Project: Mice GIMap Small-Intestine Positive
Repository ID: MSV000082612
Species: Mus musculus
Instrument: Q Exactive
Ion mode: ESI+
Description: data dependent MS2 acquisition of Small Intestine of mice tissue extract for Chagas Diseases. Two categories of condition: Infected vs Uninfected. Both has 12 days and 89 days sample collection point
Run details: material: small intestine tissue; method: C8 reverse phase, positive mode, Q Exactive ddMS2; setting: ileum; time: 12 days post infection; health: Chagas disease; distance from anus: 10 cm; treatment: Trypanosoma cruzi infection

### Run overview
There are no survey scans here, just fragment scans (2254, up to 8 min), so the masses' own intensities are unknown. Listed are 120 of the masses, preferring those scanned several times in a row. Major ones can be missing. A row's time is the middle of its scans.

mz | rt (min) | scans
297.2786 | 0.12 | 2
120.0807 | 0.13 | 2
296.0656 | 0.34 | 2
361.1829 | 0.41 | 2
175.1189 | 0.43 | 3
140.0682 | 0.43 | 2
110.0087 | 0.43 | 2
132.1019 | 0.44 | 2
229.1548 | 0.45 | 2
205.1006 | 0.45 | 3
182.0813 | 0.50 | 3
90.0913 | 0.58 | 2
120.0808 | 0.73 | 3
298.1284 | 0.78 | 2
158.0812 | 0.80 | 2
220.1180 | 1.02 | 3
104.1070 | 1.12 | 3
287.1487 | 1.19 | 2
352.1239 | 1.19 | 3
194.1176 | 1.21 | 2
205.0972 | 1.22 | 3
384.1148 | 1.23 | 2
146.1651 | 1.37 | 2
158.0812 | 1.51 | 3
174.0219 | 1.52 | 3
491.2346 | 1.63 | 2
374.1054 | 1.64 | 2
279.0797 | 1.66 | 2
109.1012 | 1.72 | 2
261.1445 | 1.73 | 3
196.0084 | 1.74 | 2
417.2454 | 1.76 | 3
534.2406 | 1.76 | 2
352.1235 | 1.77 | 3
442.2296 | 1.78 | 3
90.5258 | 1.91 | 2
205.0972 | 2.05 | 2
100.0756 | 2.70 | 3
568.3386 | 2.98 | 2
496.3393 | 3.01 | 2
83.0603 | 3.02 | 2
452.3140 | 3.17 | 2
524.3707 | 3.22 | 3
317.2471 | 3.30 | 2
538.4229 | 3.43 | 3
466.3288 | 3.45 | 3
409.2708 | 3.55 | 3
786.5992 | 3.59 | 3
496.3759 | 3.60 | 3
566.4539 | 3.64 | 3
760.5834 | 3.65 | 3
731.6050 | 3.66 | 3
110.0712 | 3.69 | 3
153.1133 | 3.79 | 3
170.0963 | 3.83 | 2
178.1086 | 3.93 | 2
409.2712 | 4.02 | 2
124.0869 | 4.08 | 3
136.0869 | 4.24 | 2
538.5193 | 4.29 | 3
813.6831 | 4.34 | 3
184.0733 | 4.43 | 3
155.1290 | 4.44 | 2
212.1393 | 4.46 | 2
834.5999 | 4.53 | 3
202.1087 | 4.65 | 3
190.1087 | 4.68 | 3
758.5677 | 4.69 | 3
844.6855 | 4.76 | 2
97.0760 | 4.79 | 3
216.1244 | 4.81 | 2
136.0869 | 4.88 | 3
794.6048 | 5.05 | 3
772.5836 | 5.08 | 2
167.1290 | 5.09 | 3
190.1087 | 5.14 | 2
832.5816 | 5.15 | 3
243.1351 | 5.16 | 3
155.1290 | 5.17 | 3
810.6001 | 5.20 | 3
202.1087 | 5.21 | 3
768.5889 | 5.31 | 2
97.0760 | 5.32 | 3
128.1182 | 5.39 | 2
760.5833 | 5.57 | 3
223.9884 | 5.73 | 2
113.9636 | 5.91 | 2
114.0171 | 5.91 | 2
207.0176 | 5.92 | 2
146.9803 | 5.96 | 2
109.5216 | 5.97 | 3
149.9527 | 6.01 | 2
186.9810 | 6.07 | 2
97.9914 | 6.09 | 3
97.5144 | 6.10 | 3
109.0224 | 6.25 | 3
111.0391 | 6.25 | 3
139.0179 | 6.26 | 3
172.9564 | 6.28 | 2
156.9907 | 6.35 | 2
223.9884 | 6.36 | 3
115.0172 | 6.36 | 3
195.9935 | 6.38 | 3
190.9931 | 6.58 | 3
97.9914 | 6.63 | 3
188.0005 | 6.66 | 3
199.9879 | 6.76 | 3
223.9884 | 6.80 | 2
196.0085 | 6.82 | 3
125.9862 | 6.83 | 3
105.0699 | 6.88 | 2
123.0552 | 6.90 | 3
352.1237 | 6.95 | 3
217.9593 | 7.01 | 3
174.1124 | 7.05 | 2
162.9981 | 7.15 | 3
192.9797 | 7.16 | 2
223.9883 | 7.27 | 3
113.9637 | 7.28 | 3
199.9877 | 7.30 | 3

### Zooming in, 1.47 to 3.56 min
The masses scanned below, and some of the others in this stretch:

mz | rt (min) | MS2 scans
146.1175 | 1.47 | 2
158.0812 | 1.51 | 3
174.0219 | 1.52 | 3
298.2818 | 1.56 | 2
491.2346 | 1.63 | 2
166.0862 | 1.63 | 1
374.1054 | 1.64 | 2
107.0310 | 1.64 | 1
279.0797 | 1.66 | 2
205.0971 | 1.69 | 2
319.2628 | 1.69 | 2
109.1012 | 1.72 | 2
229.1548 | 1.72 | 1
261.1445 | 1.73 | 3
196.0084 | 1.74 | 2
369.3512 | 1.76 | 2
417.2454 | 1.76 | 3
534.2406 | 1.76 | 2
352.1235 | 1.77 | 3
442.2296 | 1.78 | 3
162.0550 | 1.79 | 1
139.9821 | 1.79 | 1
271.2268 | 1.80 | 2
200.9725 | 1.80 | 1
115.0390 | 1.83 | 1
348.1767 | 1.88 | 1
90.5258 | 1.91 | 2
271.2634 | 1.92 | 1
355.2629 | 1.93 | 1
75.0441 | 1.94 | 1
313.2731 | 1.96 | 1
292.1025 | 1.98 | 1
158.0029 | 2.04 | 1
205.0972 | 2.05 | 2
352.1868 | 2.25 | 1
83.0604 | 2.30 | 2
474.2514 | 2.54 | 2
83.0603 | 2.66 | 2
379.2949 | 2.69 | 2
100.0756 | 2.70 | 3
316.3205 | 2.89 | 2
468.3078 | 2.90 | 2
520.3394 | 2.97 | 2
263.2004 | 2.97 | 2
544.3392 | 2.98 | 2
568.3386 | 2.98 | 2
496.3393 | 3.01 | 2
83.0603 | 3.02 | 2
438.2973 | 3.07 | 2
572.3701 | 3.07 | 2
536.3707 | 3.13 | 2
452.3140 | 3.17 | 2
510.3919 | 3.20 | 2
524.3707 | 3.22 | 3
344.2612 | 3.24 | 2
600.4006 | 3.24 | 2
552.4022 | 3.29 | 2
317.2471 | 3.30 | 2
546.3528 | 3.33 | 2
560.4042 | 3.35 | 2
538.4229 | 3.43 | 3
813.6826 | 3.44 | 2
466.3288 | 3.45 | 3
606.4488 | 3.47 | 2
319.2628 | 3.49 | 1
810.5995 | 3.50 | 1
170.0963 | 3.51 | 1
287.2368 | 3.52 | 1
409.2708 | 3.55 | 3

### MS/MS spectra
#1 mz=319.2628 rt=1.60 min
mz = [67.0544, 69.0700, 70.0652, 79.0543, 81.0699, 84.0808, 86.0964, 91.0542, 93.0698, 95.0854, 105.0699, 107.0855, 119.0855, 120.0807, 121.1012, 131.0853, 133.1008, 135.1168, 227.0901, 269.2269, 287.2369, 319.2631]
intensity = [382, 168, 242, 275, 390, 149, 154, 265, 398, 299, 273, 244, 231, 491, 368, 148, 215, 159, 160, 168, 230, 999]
Precursor loses CH4O to 287.2369. Fragments with one fitting formula: 135.1168 C10H15+, 133.1008 C10H13+, 131.0853 C10H11+, 121.1012 C9H13+, 119.0855 C9H11+, 107.0855 C8H11+, 105.0699 C8H9+, 95.0854 C7H11+, 93.0698 C7H9+, 91.0542 C7H7+, 86.0964 C5H12N+, 84.0808 C5H10N+, 81.0699 C6H9+, 79.0543 C6H7+, 70.0652 C4H8N+, 69.0700 C5H9+, 67.0544 C5H7+. Possible markers: 91.0542 (benzyl or tropylium), 86.0964 (leucine or isoleucine immonium), 84.0808 (lysine or pipecolate immonium).

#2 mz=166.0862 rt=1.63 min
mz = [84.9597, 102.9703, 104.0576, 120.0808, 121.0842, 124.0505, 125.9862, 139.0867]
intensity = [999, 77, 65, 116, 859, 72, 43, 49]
Tentative composition C9H12NO2+. Much of the strong signal is not assigned to this ion.

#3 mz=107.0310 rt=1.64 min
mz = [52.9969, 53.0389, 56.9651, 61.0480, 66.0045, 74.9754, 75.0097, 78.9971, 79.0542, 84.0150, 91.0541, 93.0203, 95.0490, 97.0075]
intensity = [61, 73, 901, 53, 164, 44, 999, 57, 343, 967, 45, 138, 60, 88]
No confident match or formula.

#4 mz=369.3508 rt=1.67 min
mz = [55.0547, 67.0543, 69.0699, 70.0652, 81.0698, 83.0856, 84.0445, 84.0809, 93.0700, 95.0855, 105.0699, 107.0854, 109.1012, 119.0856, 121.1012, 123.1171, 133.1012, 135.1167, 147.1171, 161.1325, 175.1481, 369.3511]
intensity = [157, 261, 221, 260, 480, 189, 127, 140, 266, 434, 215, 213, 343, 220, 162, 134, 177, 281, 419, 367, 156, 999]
Fragments with one fitting formula: 161.1325 C12H17+, 147.1171 C11H15+, 135.1167 C10H15+, 133.1012 C10H13+, 123.1171 C9H15+, 121.1012 C9H13+, 119.0856 C9H11+, 109.1012 C8H13+, 107.0854 C8H11+, 105.0699 C8H9+, 95.0855 C7H11+, 93.0700 C7H9+, 84.0809 C5H10N+, 84.0445 C4H6NO+, 83.0856 C6H11+, 81.0698 C6H9+, 70.0652 C4H8N+, 69.0699 C5H9+, 67.0543 C5H7+, 55.0547 C4H7+. Possible markers: 84.0809 (lysine or pipecolate immonium), 84.0445 (glutamate or glutamine fragment), 70.0652 (proline immonium).

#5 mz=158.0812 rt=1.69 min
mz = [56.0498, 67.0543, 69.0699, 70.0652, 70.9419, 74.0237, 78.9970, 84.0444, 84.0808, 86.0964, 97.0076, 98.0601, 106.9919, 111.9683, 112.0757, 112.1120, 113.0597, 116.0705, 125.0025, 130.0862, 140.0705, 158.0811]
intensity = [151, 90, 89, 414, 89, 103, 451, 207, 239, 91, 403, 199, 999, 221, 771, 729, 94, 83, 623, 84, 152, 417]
Composition C7H12NO3+; not identified further.

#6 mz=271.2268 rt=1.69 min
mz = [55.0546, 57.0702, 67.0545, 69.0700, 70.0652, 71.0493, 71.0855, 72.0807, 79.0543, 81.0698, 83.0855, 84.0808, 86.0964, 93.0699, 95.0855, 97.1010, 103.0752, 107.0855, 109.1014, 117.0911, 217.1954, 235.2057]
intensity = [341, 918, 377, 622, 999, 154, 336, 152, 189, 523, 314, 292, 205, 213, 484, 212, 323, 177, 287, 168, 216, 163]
Precursor loses 2 H2O to 235.2057, 3 H2O to 217.1954. Fragments with one fitting formula: 117.0911 C6H13O2+, 109.1014 C8H13+, 103.0752 C5H11O2+, 97.1010 C7H13+, 95.0855 C7H11+, 83.0855 C6H11+, 81.0698 C6H9+, 71.0855 C5H11+, 71.0493 C4H7O+, 70.0652 C4H8N+, 69.0700 C5H9+, 67.0545 C5H7+, 57.0702 C4H9+, 55.0546 C4H7+. Possible markers: 70.0652 (proline immonium).

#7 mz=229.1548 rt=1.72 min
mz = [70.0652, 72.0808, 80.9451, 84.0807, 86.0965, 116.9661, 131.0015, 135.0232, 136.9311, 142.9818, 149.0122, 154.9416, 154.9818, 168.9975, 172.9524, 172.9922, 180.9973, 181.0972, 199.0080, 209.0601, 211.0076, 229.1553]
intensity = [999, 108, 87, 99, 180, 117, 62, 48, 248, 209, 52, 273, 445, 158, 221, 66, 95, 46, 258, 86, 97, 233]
C11H21N2O3+; most likely C11H20N2O3 as [M+H]+. No structure assigned.

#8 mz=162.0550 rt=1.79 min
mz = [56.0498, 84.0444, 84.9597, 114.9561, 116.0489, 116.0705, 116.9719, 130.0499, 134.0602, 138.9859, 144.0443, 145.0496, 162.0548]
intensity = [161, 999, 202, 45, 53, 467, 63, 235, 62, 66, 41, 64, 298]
Composition C9H8NO2+; not identified further.

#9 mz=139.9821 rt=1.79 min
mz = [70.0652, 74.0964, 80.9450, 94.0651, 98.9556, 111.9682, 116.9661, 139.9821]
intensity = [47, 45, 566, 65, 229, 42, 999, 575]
Reads as inorganic or metal-containing ion. (p = 0.80)

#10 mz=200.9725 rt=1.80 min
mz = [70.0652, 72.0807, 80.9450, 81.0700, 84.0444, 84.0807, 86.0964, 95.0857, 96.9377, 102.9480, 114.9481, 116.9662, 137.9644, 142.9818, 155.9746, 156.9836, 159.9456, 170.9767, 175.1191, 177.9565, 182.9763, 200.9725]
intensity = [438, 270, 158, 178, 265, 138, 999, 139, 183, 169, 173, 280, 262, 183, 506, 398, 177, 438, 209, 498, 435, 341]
Reads as inorganic or metal-containing ion. (p = 0.80)

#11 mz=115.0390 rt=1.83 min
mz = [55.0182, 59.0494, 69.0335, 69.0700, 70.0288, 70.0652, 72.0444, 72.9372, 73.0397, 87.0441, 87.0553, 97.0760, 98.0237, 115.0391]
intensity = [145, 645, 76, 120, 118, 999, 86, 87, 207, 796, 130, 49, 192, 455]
Precursor loses CO to 87.0441, C2H4O2 to 55.0182. Fragments with one fitting formula: 87.0441 C4H7O2+, 73.0397 C2H5N2O+, 70.0288 C3H4NO+, 69.0335 C4H5O+, 59.0494 C3H7O+, 55.0182 C3H3O+.

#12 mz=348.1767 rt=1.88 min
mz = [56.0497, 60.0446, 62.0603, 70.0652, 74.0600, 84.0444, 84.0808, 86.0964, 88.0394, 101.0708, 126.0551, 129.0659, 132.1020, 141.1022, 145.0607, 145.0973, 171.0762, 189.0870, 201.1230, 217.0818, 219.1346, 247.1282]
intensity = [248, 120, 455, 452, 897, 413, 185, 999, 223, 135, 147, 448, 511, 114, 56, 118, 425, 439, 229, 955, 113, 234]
Tentatively Thr-Asp-Ile, CCC(C)C(NC(=O)C(CC(=O)O)NC(=O)C(N)C(C)O)C(=O)O or a related isomer (C14H25N3O7, [M+H]+). (p = 0.52). Class: Polypeptides.
Ranked candidates for C14H25N3O7 [M+H]+:
  0.29 Thr-Asp-Ile, CCC(C)C(NC(=O)C(CC(=O)O)NC(=O)C(N)C(C)O)C(=O)O
  0.10 Thr-Asp-Leu, CC(C)CC(NC(=O)C(CC(=O)O)NC(=O)C(N)C(C)O)C(=O)O
  0.61 none of these
Annotated peaks:
  247.1282 = C10H19N2O5+
  219.1346 = C9H19N2O4+
  217.0818 = C8H13N2O5+
  201.1230 = C9H17N2O3+
  189.0870 = C7H13N2O4+
  171.0762 = C7H11N2O3+
  145.0973 = C6H13N2O2+
  145.0607 = C5H9N2O3+
  141.1022 = C7H13N2O+
  132.1020 = C6H14NO2+
  129.0659 = C5H9N2O2+
  126.0551 = C6H8NO2+
  101.0708 = C4H9N2O+
  88.0394 = C3H6NO2+
  86.0964 = C5H12N+
  84.0808 = C5H10N+
  84.0444 = C4H6NO+
  74.0600 = C3H8NO+
  70.0652 = C4H8N+
  62.0603 = C2H8NO+
  60.0446 = C2H6NO+
  56.0497 = C3H6N+

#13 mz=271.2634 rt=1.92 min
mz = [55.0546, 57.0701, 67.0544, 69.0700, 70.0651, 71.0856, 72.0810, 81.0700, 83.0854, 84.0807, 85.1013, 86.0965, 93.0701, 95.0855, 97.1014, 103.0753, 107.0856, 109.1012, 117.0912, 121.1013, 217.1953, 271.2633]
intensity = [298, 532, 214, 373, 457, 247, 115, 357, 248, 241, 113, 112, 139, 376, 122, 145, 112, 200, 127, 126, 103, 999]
Fragments with one fitting formula: 117.0912 C6H13O2+, 103.0753 C5H11O2+, 97.1014 C7H13+, 85.1013 C6H13+, 83.0854 C6H11+, 71.0856 C5H11+, 70.0651 C4H8N+, 69.0700 C5H9+, 67.0544 C5H7+, 57.0701 C4H9+, 55.0546 C4H7+. Possible markers: 70.0651 (proline immonium).

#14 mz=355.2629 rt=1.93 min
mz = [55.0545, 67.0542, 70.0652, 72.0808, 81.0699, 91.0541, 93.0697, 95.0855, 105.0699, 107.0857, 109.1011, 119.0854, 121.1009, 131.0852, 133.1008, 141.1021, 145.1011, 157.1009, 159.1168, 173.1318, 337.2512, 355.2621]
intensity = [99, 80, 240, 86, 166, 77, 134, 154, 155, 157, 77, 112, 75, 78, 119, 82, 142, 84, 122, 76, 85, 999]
Fragments with one fitting formula: 173.1318 C13H17+, 159.1168 C12H15+, 157.1009 C12H13+, 145.1011 C11H13+, 141.1021 C7H13N2O+, 133.1008 C10H13+, 131.0852 C10H11+, 121.1009 C9H13+, 119.0854 C9H11+, 109.1011 C8H13+, 107.0857 C8H11+, 105.0699 C8H9+, 95.0855 C7H11+, 93.0697 C7H9+, 91.0541 C7H7+, 81.0699 C6H9+, 72.0808 C4H10N+, 70.0652 C4H8N+, 67.0542 C5H7+, 55.0545 C4H7+. Possible markers: 91.0541 (benzyl or tropylium), 70.0652 (proline immonium).

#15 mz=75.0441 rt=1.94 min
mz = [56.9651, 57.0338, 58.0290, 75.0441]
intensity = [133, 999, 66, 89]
C3H7O2+; most likely C3H6O2 as [M+H]+. No structure assigned. (p = 0.98).
Ranked candidates:
  0.24 propionate, CCC(=O)O as [M+H]+
  0.13 Reuterin, O=CCCO as [M+H]+
  0.11 Hydroxyacetone, CC(=O)CO as [M+H]+
  0.05 Glycerol, OCC(O)CO as [M+H-H2O]+
  0.47 none of these
Annotated peaks:
  75.0441 = precursor
  57.0338 = C3H5O+

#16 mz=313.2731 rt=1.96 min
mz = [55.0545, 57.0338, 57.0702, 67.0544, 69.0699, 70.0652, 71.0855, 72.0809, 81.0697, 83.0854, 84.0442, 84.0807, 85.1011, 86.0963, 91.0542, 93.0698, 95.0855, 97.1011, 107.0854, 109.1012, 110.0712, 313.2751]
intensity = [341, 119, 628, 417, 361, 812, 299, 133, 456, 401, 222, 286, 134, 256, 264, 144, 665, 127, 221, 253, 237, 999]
Fragments with one fitting formula: 110.0712 C5H8N3+, 109.1012 C8H13+, 107.0854 C8H11+, 97.1011 C7H13+, 95.0855 C7H11+, 93.0698 C7H9+, 91.0542 C7H7+, 86.0963 C5H12N+, 85.1011 C6H13+, 84.0807 C5H10N+, 84.0442 C4H6NO+, 83.0854 C6H11+, 81.0697 C6H9+, 72.0809 C4H10N+, 71.0855 C5H11+, 70.0652 C4H8N+, 69.0699 C5H9+, 67.0544 C5H7+, 57.0702 C4H9+, 57.0338 C3H5O+, 55.0545 C4H7+. Possible markers: 110.0712 (histidine immonium), 91.0542 (benzyl or tropylium), 86.0963 (leucine or isoleucine immonium).

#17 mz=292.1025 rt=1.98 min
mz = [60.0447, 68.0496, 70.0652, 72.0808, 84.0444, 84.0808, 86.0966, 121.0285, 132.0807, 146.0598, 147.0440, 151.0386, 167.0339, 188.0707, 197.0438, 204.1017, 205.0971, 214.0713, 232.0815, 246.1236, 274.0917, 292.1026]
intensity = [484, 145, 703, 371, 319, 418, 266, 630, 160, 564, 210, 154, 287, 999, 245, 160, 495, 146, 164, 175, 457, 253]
Composition C11H18NO8+; not identified further. (p = 1.00).
Annotated peaks:
  292.1026 = precursor
  274.0917 = C11H16NO7+
  232.0815 = C9H14NO6+
  214.0713 = C9H12NO5+
  197.0438 = C9H9O5+
  167.0339 = C8H7O4+
  151.0386 = C8H7O3+
  147.0440 = C9H7O2+
  146.0598 = C9H8NO+
  132.0807 = C9H10N+
  121.0285 = C7H5O2+
  86.0966 = C5H12N+
  84.0808 = C5H10N+
  84.0444 = C4H6NO+
  72.0808 = C4H10N+
  70.0652 = C4H8N+
  68.0496 = C4H6N+
  60.0447 = C2H6NO+

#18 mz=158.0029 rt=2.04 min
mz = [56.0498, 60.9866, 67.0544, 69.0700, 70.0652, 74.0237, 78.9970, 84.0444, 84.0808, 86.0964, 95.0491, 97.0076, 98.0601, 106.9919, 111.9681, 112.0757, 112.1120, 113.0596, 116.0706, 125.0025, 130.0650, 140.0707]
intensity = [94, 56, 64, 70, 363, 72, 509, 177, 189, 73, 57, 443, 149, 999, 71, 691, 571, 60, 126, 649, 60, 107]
Not annotated.

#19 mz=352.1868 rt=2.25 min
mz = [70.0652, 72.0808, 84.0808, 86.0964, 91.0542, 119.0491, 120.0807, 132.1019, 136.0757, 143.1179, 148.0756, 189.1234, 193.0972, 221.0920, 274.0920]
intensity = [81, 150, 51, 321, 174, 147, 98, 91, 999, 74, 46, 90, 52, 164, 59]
Tentatively Tyr-Gly-Leu, CC(C)CC(NC(=O)CNC(=O)C(N)Cc1ccc(O)cc1)C(=O)O or a related isomer (C17H25N3O5, [M+H]+). (p = 0.52).
Ranked candidates for C17H25N3O5 [M+H]+:
  0.24 Tyr-Gly-Leu, CC(C)CC(NC(=O)CNC(=O)C(N)Cc1ccc(O)cc1)C(=O)O
  0.07 Tyr-Gly-Ile, CCC(C)C(NC(=O)CNC(=O)C(N)Cc1ccc(O)cc1)C(=O)O
  0.69 none of these
Annotated peaks:
  221.0920 = C11H13N2O3+
  193.0972 = C10H13N2O2+
  189.1234 = C8H17N2O3+
  148.0756 = C9H10NO+
  143.1179 = C7H15N2O+
  136.0757 = C8H10NO+
  132.1019 = C6H14NO2+
  120.0807 = C8H10N+
  119.0491 = C8H7O+
  91.0542 = C7H7+
  86.0964 = C5H12N+
  84.0808 = C5H10N+
  72.0808 = C4H10N+
  70.0652 = C4H8N+

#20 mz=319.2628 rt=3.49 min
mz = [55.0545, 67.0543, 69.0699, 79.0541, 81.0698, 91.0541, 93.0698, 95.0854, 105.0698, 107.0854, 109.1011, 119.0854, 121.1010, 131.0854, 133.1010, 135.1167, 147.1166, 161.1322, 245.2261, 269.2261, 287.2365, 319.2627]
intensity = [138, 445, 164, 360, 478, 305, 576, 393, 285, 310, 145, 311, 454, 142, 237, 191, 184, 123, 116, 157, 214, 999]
Composition C21H35O2+; not identified further. (p = 1.00).
Annotated peaks:
  319.2627 = precursor
  287.2365 = C20H31O+
  269.2261 = C20H29+
  245.2261 = C18H29+
  161.1322 = C12H17+
  147.1166 = C11H15+
  135.1167 = C10H15+
  133.1010 = C10H13+
  131.0854 = C10H11+
  121.1010 = C9H13+
  119.0854 = C9H11+
  109.1011 = C8H13+
  107.0854 = C8H11+
  105.0698 = C8H9+
  95.0854 = C7H11+
  93.0698 = C7H9+
  91.0541 = C7H7+
  81.0698 = C6H9+
  79.0541 = C6H7+
  69.0699 = C5H9+
  67.0543 = C5H7+
  55.0545 = C4H7+

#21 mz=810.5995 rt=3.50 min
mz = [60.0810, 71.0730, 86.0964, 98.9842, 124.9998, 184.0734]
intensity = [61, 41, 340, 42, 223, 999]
phosphatidylcholine; PC 38:4; C46H84NO8P; [M+H]+.
Annotated peaks:
  184.0734 = C5H15NO4P+
  124.9998 = C2H6O4P+
  98.9842 = H4O4P+
  86.0964 = C5H12N+
  60.0810 = C3H10N+

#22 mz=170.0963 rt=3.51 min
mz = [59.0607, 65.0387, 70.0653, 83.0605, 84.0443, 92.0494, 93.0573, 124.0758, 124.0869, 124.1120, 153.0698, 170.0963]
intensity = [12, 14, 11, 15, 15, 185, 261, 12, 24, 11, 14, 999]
Composition C12H12N+; not identified further. (p = 1.00). Class: Benzene and substituted derivatives.
Annotated peaks:
  170.0963 = precursor
  153.0698 = C12H9+
  93.0573 = C6H7N+•
  92.0494 = C6H6N+
  70.0653 = C4H8N+
  65.0387 = C5H5+

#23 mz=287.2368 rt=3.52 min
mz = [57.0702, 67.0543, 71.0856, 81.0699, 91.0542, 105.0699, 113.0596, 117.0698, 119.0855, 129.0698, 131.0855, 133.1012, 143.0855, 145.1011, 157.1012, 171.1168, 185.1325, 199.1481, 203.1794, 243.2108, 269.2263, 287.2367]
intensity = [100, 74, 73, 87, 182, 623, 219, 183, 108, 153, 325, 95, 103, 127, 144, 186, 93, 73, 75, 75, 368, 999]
Composition C20H31O+; not identified further. (p = 1.00).
Annotated peaks:
  287.2367 = precursor
  269.2263 = C20H29+
  243.2108 = C18H27+
  203.1794 = C15H23+
  199.1481 = C15H19+
  185.1325 = C14H17+
  171.1168 = C13H15+
  157.1012 = C12H13+
  145.1011 = C11H13+
  143.0855 = C11H11+
  133.1012 = C10H13+
  131.0855 = C10H11+
  129.0698 = C10H9+
  119.0855 = C9H11+
  117.0698 = C9H9+
  105.0699 = C8H9+
  91.0542 = C7H7+
  81.0699 = C6H9+
  71.0856 = C5H11+
  67.0543 = C5H7+
  57.0702 = C4H9+

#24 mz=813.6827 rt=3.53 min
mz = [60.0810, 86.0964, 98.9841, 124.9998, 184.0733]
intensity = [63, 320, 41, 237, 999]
Level 3: SM 42:2;O2 | C47H93N2O6P | [M+H]+.
Annotated peaks:
  184.0733 = C5H15NO4P+
  124.9998 = C2H6O4P+
  98.9841 = H4O4P+
  86.0964 = C5H12N+
  60.0810 = C3H10N+

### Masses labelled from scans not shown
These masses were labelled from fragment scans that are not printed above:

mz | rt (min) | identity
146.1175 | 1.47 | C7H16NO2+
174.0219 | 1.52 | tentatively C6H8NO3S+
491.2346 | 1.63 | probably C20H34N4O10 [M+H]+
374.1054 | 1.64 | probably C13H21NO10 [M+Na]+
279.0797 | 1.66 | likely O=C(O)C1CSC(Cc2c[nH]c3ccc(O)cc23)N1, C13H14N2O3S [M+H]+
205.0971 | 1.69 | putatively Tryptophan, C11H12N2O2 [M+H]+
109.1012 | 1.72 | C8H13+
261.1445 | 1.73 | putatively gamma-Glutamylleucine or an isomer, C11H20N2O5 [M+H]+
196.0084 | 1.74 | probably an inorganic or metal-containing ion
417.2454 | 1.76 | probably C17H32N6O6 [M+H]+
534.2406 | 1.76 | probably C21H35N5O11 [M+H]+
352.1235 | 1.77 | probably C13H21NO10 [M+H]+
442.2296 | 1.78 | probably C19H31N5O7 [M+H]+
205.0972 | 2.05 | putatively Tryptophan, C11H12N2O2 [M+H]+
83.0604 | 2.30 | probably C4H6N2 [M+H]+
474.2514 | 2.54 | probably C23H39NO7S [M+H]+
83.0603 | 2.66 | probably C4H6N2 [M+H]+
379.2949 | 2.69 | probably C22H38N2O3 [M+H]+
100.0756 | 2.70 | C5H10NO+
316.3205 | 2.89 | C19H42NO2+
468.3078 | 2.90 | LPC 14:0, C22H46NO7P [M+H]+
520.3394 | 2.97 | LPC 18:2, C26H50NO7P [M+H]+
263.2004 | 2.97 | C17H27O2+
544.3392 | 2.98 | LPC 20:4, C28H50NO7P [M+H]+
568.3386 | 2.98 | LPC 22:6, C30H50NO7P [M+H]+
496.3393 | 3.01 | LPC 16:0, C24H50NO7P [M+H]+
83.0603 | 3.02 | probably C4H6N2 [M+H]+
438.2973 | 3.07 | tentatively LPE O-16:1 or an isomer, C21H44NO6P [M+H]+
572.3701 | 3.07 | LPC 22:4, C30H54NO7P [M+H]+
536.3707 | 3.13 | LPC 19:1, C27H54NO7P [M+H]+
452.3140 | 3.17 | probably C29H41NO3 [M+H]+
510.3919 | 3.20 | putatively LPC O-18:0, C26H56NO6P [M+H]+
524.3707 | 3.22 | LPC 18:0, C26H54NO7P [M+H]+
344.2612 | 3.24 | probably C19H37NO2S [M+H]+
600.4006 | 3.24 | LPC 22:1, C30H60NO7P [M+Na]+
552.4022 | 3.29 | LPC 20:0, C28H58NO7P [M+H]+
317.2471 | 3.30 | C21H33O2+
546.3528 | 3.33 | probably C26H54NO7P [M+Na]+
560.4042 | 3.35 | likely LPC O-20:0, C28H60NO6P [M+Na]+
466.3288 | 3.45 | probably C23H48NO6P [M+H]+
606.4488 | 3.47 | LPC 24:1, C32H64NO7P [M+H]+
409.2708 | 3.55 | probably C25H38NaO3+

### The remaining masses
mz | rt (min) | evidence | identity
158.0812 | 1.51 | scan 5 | probably C7H12NO3+
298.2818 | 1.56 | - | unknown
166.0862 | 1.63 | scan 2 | tentatively C9H12NO2+ (the spectrum may be mixed)
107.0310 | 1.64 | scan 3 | unknown
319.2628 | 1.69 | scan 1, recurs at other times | unknown (perhaps background, or a peak's tail)
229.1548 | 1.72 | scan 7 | probably C11H20N2O3 [M+H]+
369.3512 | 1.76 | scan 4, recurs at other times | unknown (perhaps background, or a peak's tail)
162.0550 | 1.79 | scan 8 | probably C9H8NO2+
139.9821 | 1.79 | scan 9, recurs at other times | probably an inorganic or metal-containing ion (perhaps background, or a peak's tail)
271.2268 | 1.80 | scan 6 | unknown
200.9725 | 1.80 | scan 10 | probably an inorganic or metal-containing ion
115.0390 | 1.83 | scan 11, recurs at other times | unknown (perhaps background, or a peak's tail)
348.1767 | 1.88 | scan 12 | tentatively Thr-Asp-Ile or an isomer, C14H25N3O7 [M+H]+
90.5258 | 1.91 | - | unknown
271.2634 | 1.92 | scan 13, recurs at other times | unknown (perhaps background, or a peak's tail)
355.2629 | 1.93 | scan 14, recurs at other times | unknown (perhaps background, or a peak's tail)
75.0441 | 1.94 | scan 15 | probably C3H6O2 [M+H]+
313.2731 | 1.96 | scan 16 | unknown
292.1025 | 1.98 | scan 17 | C11H18NO8+
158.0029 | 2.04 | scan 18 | unknown
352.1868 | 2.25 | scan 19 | tentatively Tyr-Gly-Leu or an isomer, C17H25N3O5 [M+H]+
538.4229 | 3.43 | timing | probably [M+H]+ of the molecule that gives 560.4042 (likely LPC O-20:0)
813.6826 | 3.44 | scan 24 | SM 42:2;O2, C47H93N2O6P [M+H]+
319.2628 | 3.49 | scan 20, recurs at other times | C21H35O2+ (perhaps background, or a peak's tail)
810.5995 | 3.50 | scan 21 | PC 38:4, C46H84NO8P [M+H]+
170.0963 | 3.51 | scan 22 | C12H12N+
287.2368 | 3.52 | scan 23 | C20H31O+

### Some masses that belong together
- At 3.35 min, 2 masses probably come from one molecule, likely LPC O-20:0 (C28H60NO6P): 560.4042 [M+Na]+ and 538.4229 [M+H]+.